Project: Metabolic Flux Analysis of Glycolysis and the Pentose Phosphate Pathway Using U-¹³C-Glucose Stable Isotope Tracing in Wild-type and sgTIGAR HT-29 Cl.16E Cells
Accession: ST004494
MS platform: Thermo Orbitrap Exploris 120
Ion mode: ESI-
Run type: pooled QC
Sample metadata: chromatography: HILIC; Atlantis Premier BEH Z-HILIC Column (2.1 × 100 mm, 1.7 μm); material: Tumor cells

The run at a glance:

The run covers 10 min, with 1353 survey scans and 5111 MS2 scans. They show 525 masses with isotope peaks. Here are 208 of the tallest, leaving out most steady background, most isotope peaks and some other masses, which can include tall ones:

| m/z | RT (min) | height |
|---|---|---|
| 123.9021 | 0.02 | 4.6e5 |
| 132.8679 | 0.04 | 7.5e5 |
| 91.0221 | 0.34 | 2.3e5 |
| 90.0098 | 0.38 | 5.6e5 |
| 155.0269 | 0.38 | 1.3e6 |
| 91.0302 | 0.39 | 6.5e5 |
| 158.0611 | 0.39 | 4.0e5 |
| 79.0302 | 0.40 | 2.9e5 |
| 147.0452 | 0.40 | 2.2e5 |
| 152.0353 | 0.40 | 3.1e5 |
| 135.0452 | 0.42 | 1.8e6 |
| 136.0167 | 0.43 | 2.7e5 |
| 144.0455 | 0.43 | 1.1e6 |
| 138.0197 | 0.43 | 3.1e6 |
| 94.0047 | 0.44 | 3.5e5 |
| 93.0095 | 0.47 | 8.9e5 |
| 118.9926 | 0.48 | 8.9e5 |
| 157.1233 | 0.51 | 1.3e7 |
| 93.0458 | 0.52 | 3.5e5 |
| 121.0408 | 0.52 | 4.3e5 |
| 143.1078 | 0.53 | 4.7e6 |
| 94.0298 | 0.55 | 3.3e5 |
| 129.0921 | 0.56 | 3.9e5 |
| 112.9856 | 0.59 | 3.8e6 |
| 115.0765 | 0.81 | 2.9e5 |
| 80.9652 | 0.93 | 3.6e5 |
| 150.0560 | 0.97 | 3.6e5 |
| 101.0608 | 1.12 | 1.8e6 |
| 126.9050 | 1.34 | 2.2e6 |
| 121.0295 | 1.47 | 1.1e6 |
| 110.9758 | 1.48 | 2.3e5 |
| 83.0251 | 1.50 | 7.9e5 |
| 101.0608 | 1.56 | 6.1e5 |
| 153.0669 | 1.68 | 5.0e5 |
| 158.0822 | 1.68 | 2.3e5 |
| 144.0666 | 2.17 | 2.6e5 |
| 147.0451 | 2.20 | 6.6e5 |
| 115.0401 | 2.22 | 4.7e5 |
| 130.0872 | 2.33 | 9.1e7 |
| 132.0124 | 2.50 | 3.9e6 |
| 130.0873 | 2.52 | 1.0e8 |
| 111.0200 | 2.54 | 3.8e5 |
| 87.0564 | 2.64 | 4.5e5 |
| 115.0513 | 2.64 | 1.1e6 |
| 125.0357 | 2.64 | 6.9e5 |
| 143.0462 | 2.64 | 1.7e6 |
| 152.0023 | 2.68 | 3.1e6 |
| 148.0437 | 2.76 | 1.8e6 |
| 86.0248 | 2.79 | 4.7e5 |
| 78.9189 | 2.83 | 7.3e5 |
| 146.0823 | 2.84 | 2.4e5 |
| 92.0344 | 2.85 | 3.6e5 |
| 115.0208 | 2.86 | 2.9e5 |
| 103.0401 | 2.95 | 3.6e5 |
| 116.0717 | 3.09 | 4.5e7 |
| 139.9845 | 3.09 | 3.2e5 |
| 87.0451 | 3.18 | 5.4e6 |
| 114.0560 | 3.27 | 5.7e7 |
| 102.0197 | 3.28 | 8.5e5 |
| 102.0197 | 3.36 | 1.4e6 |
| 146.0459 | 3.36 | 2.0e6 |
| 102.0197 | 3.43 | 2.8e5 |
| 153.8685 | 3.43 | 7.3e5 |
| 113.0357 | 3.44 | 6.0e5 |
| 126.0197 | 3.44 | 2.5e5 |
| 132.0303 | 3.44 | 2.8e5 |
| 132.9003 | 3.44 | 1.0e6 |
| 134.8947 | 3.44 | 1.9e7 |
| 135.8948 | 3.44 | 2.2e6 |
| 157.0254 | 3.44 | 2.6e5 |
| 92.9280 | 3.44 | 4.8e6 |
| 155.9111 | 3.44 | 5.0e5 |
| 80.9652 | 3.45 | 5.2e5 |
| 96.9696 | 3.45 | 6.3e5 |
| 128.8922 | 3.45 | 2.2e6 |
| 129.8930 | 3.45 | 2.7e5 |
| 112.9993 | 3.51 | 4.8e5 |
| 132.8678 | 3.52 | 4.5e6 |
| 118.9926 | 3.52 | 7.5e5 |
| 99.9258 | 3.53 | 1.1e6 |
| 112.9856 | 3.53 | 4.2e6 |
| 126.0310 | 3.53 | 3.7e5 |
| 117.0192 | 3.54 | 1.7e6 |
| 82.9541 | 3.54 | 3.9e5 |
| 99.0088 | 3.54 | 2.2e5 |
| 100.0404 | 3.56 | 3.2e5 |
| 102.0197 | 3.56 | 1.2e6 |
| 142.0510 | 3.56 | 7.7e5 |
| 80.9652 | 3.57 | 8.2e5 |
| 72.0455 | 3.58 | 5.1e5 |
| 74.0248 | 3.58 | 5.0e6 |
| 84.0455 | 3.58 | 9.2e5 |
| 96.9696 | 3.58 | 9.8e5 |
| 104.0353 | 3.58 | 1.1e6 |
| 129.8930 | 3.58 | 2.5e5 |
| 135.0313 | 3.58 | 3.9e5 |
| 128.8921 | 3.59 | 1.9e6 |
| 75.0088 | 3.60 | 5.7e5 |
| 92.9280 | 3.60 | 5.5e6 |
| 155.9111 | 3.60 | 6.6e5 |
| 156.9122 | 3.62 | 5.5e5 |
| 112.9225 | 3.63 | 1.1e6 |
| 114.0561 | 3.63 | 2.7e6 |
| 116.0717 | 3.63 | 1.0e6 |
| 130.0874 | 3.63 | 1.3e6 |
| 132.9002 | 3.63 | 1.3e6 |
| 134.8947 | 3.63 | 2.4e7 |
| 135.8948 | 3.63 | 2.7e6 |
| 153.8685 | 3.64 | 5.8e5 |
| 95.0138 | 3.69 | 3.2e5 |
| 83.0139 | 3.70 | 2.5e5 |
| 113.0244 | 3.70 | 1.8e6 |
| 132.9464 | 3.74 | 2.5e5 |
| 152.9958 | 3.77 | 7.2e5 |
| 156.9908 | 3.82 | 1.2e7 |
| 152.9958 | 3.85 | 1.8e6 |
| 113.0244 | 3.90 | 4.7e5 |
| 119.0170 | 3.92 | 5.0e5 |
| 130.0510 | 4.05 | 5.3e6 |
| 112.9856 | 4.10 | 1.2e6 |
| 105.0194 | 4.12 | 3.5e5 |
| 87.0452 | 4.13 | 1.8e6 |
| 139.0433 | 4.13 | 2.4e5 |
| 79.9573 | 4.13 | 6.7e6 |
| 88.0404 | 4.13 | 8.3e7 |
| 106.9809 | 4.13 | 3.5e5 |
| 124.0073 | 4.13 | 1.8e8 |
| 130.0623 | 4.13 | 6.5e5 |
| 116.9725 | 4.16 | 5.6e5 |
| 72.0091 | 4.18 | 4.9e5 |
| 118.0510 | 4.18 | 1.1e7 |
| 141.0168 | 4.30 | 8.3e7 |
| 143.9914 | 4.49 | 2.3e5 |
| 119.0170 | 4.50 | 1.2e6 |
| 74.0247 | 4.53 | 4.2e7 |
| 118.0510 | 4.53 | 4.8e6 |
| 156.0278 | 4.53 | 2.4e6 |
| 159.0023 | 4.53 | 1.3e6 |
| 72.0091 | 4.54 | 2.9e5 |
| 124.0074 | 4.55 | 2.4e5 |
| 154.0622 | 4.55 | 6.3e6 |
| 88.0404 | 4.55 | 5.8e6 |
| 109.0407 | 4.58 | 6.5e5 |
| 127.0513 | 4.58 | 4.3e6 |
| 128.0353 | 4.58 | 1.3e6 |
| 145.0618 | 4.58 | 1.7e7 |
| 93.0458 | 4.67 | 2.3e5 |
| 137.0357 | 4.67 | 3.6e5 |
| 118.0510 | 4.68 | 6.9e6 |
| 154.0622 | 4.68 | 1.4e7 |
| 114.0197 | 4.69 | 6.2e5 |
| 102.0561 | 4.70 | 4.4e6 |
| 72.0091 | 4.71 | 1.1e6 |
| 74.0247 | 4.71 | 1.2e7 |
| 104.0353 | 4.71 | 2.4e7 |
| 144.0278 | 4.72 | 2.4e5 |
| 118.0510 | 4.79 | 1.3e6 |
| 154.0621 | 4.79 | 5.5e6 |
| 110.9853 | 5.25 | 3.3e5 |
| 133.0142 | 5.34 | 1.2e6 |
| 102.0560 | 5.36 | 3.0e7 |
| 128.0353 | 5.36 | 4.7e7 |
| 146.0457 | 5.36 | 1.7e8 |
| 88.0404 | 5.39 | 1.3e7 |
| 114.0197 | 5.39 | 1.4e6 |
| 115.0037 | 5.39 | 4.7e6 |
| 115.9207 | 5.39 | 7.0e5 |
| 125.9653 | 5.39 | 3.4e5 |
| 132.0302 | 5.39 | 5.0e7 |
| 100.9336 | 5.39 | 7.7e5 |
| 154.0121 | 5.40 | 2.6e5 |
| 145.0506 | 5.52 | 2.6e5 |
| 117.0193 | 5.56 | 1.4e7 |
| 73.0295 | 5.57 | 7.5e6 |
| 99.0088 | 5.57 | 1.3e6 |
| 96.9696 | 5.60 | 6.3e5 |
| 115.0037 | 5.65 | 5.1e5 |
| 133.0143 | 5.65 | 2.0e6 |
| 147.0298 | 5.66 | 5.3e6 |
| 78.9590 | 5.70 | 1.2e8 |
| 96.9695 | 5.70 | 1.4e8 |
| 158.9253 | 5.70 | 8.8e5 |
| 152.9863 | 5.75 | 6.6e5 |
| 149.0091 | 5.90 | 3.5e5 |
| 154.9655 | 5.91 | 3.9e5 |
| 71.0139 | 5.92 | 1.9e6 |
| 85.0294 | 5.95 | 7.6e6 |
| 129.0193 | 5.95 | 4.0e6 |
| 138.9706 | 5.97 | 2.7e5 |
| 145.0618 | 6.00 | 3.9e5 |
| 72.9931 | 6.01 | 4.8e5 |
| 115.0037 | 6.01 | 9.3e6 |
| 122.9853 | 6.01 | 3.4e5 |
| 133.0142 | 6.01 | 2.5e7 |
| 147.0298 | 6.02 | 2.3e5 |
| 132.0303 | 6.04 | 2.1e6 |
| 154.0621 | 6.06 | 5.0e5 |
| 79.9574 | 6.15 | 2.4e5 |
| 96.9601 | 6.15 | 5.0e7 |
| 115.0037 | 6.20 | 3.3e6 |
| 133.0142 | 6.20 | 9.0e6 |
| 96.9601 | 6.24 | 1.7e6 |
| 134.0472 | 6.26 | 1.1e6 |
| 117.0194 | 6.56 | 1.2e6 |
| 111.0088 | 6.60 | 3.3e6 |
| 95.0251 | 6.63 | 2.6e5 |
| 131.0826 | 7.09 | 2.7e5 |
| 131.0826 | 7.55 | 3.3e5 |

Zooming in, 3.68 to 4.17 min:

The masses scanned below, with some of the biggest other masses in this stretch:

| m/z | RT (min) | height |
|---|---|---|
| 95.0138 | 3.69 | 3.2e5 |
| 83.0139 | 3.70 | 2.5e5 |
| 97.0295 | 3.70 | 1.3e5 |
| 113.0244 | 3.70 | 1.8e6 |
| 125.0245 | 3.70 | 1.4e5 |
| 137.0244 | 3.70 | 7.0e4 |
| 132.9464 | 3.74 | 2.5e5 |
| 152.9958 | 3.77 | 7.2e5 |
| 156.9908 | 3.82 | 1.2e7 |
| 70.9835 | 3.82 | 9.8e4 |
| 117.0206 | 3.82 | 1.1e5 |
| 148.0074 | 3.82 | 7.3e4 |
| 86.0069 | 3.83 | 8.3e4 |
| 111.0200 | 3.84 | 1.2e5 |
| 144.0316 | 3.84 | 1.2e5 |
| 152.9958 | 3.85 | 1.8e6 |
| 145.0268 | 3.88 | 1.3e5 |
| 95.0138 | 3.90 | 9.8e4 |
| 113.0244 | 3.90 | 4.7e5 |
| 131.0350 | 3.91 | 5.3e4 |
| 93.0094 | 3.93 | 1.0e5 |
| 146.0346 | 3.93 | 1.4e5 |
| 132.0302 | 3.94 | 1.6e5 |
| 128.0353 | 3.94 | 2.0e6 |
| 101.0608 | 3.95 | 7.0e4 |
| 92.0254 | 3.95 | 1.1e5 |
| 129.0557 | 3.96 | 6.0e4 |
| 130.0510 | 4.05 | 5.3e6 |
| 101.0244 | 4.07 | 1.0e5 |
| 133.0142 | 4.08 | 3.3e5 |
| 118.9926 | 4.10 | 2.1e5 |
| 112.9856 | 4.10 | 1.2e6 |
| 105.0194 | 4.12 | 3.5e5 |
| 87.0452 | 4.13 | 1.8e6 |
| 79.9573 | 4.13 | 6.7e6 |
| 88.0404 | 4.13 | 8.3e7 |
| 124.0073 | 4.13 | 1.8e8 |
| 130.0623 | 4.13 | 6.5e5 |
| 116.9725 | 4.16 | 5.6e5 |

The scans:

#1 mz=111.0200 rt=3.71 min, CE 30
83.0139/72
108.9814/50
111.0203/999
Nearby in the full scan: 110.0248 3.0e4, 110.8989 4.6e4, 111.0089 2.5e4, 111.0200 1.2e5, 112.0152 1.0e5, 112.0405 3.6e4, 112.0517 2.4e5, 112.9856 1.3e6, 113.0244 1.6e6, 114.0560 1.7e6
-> Composition C4H3N2O2-; not identified further. A better scan would help confirm this.

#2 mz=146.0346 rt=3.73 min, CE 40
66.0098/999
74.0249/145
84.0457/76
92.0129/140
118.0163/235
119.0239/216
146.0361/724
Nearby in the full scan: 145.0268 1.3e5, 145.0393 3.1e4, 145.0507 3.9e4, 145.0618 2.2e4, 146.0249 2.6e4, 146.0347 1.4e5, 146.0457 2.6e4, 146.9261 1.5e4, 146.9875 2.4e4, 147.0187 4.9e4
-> Best ion formula, uncertain: C7H4N3O-.

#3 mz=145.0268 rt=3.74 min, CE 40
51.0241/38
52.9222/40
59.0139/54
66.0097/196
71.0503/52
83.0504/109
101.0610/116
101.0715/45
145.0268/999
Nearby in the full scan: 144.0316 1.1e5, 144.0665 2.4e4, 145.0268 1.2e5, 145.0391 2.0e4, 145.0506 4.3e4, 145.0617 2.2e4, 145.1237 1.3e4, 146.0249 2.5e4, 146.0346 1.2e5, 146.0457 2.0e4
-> Fragments with one fitting formula: 59.0139 C2H3O2-, 51.0241 C4H3-. Formula: undetermined. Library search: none. The spectrum may be mixed.

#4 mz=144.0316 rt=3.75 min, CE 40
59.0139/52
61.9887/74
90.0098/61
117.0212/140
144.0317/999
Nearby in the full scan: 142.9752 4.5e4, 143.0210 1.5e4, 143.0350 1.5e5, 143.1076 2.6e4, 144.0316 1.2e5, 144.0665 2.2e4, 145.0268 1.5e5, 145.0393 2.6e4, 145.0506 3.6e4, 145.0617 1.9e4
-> Composition C6H2N5-; not identified further.
Fragment ions: 144.0317 precursor; 90.0098 C4N3- (C2H2N2 lost)

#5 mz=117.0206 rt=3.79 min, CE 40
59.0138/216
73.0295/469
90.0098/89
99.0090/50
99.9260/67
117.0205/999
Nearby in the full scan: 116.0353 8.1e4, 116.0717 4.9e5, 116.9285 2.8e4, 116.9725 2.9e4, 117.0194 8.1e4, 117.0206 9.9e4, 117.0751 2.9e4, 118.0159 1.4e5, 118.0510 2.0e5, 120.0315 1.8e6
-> Composition C5HN4-; not identified further. May be an in-source fragment. The spectrum may be mixed.

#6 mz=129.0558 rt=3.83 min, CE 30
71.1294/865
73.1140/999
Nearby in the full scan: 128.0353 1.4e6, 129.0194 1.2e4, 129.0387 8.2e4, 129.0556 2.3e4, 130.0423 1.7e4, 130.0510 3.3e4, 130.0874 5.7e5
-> Best ion formula, uncertain: C6H9O3-. A better scan would help confirm this. The spectrum may be mixed.

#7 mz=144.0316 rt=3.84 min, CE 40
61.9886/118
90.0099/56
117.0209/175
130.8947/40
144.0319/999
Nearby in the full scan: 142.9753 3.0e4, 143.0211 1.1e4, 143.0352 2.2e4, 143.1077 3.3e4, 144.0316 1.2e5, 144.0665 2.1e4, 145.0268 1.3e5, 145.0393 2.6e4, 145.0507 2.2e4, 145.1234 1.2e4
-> Composition C6H2N5-; not identified further.
Fragment ions: 144.0319 precursor; 90.0099 C4N3- (C2H2N2 lost)

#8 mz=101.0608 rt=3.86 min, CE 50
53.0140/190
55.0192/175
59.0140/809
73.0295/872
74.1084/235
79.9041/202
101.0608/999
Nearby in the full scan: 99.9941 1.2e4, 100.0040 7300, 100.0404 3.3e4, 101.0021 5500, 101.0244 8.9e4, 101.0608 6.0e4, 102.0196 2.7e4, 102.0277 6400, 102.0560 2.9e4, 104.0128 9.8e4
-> Composition C5H9O2-; not identified further.
Candidates for C5H10O2 [M-H]-, with the chance of each: 0.26 2-methylcyclobutane-1,1-diol, CC1CCC1(O)O; 0.07 Ethyl propionate, CCOC(=O)CC; 0.67 something else
Fragment ions: 101.0608 precursor; 73.0295 C3H5O2- (C2H4 lost); 59.0140 C2H3O2- (C3H6 lost); 55.0192 C3H3O- (C2H6O lost)

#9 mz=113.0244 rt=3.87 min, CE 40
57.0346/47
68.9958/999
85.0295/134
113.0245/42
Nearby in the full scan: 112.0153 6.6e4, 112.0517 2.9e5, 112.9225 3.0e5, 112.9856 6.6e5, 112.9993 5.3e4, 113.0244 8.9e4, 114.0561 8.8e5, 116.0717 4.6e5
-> C5H5O3-; most likely C5H6O3 as [M-H]-. No structure assigned. Some main peaks are unassigned, so the spectrum may be mixed. The spectrum may be mixed.

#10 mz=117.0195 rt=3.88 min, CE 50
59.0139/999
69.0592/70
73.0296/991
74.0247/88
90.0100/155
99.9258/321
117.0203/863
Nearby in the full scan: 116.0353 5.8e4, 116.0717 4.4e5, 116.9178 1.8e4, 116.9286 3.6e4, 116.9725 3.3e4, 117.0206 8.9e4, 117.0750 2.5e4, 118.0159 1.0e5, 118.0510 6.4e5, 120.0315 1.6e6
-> Composition C4H5O4-; not identified further.
Fragment ions: 117.0203 precursor; 73.0296 C3H5O2- (CO2 lost); 59.0139 C2H3O2- (C2H2O2 lost)

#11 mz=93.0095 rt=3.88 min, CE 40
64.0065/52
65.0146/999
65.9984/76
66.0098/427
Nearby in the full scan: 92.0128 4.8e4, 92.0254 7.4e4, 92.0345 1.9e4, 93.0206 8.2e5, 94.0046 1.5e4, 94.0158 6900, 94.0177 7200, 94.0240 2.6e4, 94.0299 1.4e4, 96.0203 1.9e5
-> C4HN2O-; most likely C4H2N2O as [M-H]-. No structure assigned.
Candidates for C4H2N2O [M-H]-, with the chance of each: 0.29 2-(hydroxymethylidene)propanedinitrile, N#CC(C#N)=CO; 0.71 something else
Fragment ions: 65.9984 C3NO- (HCN lost); 65.0146 C3HN2- (CO lost)

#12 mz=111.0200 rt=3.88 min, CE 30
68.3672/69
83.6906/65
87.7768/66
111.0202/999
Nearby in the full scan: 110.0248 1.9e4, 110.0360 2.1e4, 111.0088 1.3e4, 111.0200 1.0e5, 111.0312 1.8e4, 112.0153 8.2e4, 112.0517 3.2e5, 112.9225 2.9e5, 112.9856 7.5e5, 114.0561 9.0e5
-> Composition C4H3N2O2-; not identified further. A better scan would help confirm this.

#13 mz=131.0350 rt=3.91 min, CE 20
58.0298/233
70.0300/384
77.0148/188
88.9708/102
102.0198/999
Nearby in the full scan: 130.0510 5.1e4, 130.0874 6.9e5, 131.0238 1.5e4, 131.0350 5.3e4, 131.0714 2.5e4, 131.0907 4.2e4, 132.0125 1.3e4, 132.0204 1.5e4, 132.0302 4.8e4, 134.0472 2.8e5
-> Composition C5H7O4-; not identified further. Some main peaks are unassigned, so the spectrum may be mixed. The spectrum may be mixed.

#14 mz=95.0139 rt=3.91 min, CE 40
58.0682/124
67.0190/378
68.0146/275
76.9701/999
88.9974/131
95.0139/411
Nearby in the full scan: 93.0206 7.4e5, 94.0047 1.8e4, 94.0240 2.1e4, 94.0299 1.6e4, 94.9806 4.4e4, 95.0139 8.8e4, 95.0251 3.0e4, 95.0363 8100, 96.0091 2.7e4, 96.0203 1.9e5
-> C5H3O2-; most likely C5H4O2 as [M-H]-. No structure assigned. The spectrum may be mixed.

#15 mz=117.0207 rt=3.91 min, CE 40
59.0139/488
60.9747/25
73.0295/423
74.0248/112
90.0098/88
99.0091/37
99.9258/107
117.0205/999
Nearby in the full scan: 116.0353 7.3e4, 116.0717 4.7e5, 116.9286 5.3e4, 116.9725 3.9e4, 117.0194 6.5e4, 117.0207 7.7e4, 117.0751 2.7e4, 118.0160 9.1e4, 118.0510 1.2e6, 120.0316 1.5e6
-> Fragments with one fitting formula: 99.0091 C4H3O3-, 73.0295 C3H5O2-, 59.0139 C2H3O2-. Formula: undetermined. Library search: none. The spectrum may be mixed.

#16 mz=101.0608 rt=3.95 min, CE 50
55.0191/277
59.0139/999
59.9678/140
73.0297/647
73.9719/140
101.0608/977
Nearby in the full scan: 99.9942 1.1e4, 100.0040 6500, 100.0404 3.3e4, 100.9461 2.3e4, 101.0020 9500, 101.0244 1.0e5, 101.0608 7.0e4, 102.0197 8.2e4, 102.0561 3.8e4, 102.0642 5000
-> C5H9O2-; most likely C5H10O2 as [M-H]-. No structure assigned.
Candidates for C5H10O2 [M-H]-, with the chance of each: 0.56 Ethyl propionate, CCOC(=O)CC; 0.04 2-methylbutanoate, CCC(C)C(=O)O; 0.40 something else
Fragment ions: 101.0608 precursor; 73.0297 C3H5O2- (C2H4 lost); 59.0139 C2H3O2- (C3H6 lost); 55.0191 C3H3O- (C2H6O lost)

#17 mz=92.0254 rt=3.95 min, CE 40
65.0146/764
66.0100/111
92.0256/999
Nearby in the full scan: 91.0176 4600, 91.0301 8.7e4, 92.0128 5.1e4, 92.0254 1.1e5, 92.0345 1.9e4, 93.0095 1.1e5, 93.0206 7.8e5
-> C4H2N3-; most likely C4H3N3 as [M-H]-. No structure assigned.
Fragment ions: 92.0256 precursor; 65.0146 C3HN2- (HCN lost)

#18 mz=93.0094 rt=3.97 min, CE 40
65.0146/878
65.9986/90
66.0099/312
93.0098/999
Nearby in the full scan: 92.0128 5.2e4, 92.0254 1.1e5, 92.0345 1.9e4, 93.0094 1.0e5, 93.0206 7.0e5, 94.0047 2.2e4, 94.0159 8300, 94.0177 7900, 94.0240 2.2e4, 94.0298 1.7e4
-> C4HN2O-; most likely C4H2N2O as [M-H]-. No structure assigned.
Candidates for C4H2N2O [M-H]-, with the chance of each: 0.29 2-(hydroxymethylidene)propanedinitrile, N#CC(C#N)=CO; 0.71 something else
Fragment ions: 93.0098 precursor; 65.9986 C3NO- (HCN lost); 65.0146 C3HN2- (CO lost)

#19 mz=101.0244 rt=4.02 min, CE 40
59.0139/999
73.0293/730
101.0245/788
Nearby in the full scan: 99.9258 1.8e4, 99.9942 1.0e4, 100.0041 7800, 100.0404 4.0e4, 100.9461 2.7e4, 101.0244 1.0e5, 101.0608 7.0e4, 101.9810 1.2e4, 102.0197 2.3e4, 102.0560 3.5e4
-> Composition C4H5O3-; not identified further.
Fragment ions: 101.0245 precursor; 73.0293 C3H5O2- (CO lost); 59.0139 C2H3O2- (C2H2O lost)

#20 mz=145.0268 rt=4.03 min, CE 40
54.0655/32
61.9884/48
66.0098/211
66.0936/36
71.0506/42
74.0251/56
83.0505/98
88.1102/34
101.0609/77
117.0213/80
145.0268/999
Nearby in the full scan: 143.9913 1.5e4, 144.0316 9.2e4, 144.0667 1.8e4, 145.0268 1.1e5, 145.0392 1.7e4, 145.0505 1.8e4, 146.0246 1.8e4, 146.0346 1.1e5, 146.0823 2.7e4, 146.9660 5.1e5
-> Composition C5HN6-; not identified further. A better scan would help confirm this.

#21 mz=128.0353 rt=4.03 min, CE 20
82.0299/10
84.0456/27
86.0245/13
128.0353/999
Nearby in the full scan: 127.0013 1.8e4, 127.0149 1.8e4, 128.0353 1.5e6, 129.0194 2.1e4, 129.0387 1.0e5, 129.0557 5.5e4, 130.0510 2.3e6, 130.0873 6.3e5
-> Composition C5H6NO3-; not identified further. Likely class: Carboxylic acids and derivatives.
Fragment ions: 128.0353 precursor; 86.0245 C3H4NO2- (C2H2O lost); 84.0456 C4H6NO- (CO2 lost); 82.0299 C4H4NO- (CH2O2 lost)

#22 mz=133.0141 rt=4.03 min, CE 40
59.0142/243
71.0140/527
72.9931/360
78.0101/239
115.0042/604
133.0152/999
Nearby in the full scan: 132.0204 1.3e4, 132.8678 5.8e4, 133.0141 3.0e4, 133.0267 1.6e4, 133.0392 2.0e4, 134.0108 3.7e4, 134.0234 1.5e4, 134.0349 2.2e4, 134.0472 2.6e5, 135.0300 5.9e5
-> Composition C4H5O5-; not identified further.
Fragment ions: 133.0152 precursor; 115.0042 C4H3O4- (H2O lost); 72.9931 C2HO3- (C2H4O2 lost); 71.0140 C3H3O2- (CH2O3 lost); 59.0142 C2H3O2- (C2H2O3 lost)

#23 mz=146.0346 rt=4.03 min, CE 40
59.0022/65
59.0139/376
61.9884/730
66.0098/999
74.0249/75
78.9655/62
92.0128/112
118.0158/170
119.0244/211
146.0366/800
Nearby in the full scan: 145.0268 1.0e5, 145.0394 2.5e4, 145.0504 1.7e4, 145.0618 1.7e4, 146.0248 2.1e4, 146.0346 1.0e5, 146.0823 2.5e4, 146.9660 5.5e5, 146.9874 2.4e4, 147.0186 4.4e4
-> Precursor loses HCN to 119.0244. Fragments with one fitting formula: 74.0249 C2H4NO2-. Formula: undetermined. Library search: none.

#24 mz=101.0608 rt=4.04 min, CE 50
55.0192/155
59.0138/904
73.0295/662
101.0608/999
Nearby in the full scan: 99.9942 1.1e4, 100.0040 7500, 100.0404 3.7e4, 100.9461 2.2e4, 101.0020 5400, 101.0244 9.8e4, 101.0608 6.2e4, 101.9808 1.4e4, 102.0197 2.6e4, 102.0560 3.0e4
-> C5H9O2-; most likely C5H10O2 as [M-H]-. No structure assigned.
Candidates for C5H10O2 [M-H]-, with the chance of each: 0.56 Ethyl propionate, CCOC(=O)CC; 0.04 2-methylbutanoate, CCC(C)C(=O)O; 0.40 something else
Fragment ions: 101.0608 precursor; 73.0295 C3H5O2- (C2H4 lost); 59.0138 C2H3O2- (C3H6 lost); 55.0192 C3H3O- (C2H6O lost)

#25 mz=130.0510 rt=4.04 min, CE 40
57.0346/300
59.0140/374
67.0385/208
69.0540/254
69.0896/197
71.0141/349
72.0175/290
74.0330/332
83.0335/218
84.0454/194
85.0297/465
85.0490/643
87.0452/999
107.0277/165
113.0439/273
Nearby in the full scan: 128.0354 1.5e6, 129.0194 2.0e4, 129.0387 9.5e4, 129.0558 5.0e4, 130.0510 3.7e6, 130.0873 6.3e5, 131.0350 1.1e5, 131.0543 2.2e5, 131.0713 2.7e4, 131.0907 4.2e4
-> Composition C5H8NO3-; not identified further.
Fragment ions: 87.0452 C4H7O2- (HNCO lost); 85.0297 C4H5O2- (CH3NO lost); 84.0454 C4H6NO- (CH2O2 lost); 71.0141 C3H3O2- (C2H5NO lost); 59.0140 C2H3O2- (C3H5NO lost); 57.0346 C3H5O- (C2H3NO2 lost)

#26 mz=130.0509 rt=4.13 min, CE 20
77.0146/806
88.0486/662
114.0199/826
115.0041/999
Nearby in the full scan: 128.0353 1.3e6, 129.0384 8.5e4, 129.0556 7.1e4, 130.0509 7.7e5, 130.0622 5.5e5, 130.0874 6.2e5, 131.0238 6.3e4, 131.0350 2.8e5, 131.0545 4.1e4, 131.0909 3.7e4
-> Composition C5H8NO3-; not identified further. Some main peaks are unassigned, so the spectrum may be mixed. The spectrum may be mixed.

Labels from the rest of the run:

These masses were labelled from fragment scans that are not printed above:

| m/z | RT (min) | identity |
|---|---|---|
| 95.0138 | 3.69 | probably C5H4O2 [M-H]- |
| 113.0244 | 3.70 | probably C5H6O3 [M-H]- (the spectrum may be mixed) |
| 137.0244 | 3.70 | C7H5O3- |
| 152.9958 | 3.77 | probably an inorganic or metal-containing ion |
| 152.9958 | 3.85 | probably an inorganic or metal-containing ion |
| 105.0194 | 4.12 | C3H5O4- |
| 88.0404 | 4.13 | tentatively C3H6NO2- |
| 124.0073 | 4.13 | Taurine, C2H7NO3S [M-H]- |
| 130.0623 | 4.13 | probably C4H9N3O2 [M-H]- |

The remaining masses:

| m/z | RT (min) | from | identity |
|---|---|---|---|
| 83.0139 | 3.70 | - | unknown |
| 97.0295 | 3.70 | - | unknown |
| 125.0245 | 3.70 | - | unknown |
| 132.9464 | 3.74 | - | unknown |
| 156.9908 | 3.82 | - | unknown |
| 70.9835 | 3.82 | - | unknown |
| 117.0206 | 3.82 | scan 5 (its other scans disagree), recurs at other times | probably C5HN4- (the spectrum may be mixed) (perhaps background, or a peak's tail) |
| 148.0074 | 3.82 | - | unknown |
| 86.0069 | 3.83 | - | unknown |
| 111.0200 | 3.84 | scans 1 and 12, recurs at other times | probably C4H3N2O2- (perhaps background, or a peak's tail) |
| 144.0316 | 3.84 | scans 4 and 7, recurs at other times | C6H2N5- (perhaps background, or a peak's tail) |
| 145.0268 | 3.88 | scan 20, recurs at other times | probably C5HN6- (perhaps background, or a peak's tail) |
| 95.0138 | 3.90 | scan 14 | probably C5H4O2 [M-H]- (the spectrum may be mixed) |
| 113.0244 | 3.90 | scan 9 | probably C5H6O3 [M-H]- (the spectrum may be mixed) |
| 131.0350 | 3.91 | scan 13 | probably C5H7O4- (the spectrum may be mixed) |
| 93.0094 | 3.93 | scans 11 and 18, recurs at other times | probably C4H2N2O [M-H]- (perhaps background, or a peak's tail) |
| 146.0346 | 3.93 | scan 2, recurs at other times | tentatively C7H4N3O- (perhaps background, or a peak's tail) |
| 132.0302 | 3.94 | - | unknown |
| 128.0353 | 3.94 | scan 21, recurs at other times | C5H6NO3- (perhaps background, or a peak's tail) |
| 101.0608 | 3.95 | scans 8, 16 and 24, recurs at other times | probably C5H10O2 [M-H]- (perhaps background, or a peak's tail) |
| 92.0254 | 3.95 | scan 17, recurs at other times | probably C4H3N3 [M-H]- (perhaps background, or a peak's tail) |
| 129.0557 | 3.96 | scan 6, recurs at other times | tentatively C6H9O3- (the spectrum may be mixed) (perhaps background, or a peak's tail) |
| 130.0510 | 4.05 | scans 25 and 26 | C5H8NO3- |
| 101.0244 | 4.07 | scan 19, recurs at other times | C4H5O3- (perhaps background, or a peak's tail) |
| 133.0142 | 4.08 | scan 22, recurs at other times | C4H5O5- (perhaps background, or a peak's tail) |
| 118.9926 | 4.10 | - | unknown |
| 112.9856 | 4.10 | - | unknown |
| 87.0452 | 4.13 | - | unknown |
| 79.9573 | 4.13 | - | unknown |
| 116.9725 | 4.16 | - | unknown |